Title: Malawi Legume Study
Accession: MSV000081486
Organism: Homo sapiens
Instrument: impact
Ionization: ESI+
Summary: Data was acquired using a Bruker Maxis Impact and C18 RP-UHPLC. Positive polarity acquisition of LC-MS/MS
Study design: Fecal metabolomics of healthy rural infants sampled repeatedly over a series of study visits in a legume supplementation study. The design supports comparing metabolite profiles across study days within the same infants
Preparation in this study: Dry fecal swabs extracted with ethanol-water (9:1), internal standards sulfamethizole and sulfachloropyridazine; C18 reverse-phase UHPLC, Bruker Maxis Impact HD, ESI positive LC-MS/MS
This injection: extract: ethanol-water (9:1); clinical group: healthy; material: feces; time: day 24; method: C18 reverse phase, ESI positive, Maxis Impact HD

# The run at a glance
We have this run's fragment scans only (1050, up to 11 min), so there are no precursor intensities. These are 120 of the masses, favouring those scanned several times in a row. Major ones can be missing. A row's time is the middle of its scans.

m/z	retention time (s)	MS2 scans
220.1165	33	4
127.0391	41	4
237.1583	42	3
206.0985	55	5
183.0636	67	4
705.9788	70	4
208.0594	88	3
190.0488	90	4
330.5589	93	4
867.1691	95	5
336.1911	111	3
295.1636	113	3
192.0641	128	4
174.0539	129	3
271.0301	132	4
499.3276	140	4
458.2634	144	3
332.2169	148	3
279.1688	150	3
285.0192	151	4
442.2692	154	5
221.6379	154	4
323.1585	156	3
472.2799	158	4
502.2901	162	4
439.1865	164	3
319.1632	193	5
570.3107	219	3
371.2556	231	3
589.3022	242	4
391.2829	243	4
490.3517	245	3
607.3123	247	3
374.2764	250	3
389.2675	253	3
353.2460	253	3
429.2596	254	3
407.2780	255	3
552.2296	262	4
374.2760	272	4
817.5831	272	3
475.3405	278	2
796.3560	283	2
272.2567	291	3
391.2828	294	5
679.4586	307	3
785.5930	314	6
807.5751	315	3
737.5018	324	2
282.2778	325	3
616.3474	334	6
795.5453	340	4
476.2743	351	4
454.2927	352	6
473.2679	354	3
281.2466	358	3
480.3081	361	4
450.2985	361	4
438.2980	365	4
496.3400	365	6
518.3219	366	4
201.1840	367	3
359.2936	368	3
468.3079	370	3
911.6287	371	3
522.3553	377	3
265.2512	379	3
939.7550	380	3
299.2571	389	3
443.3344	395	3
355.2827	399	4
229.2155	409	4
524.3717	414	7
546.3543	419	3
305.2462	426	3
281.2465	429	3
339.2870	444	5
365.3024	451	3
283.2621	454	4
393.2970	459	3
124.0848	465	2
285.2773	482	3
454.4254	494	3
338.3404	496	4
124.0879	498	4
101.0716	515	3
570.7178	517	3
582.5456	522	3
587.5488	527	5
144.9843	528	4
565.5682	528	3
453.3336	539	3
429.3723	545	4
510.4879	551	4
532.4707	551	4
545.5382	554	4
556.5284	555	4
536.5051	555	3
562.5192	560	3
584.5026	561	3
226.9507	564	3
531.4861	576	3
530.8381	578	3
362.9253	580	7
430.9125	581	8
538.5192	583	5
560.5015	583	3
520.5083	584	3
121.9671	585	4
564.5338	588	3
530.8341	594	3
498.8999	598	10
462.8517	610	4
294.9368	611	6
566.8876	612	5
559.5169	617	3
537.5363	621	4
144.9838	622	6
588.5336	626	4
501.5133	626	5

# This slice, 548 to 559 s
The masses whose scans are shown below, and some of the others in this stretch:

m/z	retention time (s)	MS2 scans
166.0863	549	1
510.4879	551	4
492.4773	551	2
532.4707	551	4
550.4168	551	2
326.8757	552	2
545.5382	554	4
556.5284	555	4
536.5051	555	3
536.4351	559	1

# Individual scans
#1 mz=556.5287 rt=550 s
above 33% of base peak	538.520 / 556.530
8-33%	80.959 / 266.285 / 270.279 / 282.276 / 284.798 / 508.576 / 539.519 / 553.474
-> Tentative composition C34H70NO4+.

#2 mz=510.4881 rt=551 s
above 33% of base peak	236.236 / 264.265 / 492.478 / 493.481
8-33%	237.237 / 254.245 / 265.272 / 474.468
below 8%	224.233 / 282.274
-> Ion C32H64NO3+, likely [M+H]+ of C32H63NO3; structure open. This scan alone may not settle the call.
Peak formulas, by exact mass: 236.236 C16H30N+; 474.468 C32H60NO+ (loss of 2 H2O); 492.478 C32H62NO2+ (loss of H2O)

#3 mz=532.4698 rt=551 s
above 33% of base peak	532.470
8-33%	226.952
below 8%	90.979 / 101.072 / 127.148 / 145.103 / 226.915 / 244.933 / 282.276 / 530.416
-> Comes out with scan 2, and the two masses fit one molecule, C32H63NO3, as [M+H]+ there and [M+Na]+ here. That would make the ion C32H63NNaO3+.

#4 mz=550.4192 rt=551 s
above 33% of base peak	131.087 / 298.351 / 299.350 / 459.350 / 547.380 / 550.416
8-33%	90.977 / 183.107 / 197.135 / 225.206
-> Not annotated.

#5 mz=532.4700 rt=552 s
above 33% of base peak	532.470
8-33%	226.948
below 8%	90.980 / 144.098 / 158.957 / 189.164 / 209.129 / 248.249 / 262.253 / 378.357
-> Appears at about the same time as scan 2, and the two masses fit one molecule, C32H63NO3, as [M+H]+ there and [M+Na]+ here. The ion is then C32H63NNaO3+.

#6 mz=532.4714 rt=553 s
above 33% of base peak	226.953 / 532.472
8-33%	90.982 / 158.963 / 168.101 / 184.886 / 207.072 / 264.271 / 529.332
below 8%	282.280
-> Comes out with scan 2, and the two masses fit one molecule, C32H63NO3, as [M+H]+ there and [M+Na]+ here. The ion is then C32H63NNaO3+.

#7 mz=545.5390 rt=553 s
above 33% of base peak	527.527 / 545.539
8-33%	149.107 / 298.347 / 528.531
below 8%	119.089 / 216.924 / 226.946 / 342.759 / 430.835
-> Neutral losses: H2O to 527.527.

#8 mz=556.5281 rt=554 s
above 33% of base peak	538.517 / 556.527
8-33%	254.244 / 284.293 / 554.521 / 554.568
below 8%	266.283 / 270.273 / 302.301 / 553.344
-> Tentatively the lipid Cer 34:0;O3 (C34H69NO4, [M+H]+).
Peak formulas, by exact mass: 266.283 C18H36N+; 284.293 C18H38NO+; 538.517 C34H68NO3+ (loss of H2O); 556.527 precursor

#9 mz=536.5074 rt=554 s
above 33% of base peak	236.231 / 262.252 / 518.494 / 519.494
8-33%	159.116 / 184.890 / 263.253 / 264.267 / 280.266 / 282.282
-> Tentative composition C34H66NO3+. Much of the strong signal is not assigned to this ion.

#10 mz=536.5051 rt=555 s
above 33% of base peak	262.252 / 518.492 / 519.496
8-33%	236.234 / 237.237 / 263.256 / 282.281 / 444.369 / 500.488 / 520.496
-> Ion C34H66NO3+, likely [M+H]+ of C34H65NO3; structure open. This scan alone may not settle the call.
Peak formulas, by exact mass: 262.252 C18H32N+; 282.281 C18H36NO+; 518.492 C34H64NO2+ (loss of H2O)

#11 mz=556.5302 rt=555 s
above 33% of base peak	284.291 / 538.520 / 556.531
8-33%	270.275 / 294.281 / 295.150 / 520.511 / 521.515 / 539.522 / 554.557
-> Tentatively the lipid Cer 34:0;O3 (C34H69NO4, [M+H]+).

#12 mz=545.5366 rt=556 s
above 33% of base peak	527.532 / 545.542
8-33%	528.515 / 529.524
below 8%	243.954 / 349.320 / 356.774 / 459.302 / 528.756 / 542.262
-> Candidate ion formulas, none certain: C36H69N2O+ 0.11.

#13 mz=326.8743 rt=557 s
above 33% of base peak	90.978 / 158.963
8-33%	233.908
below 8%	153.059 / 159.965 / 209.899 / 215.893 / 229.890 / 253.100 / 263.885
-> Reads as inorganic or metal-containing ion.

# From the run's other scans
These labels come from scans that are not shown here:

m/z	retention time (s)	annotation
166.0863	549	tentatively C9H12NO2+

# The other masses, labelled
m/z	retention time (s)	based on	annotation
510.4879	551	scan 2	probably C32H63NO3 [M+H]+
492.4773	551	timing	probably [M+H-H2O]+ of the molecule that gives 510.4879 (C32H63NO3)
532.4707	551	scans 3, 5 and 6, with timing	probably [M+Na]+ of the molecule that gives 510.4879 (C32H63NO3)
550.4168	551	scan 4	unlabelled
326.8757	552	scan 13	probably an inorganic or metal-containing ion
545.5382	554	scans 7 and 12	unlabelled
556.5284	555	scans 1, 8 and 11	tentatively Cer 34:0;O3, C34H69NO4 [M+H]+
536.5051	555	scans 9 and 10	probably C34H65NO3 [M+H]+
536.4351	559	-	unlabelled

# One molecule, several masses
- At 551 s, 3 masses probably come from one molecule, C32H63NO3: 510.4879 [M+H]+, 532.4707 [M+Na]+ and 492.4773 [M+H-H2O]+.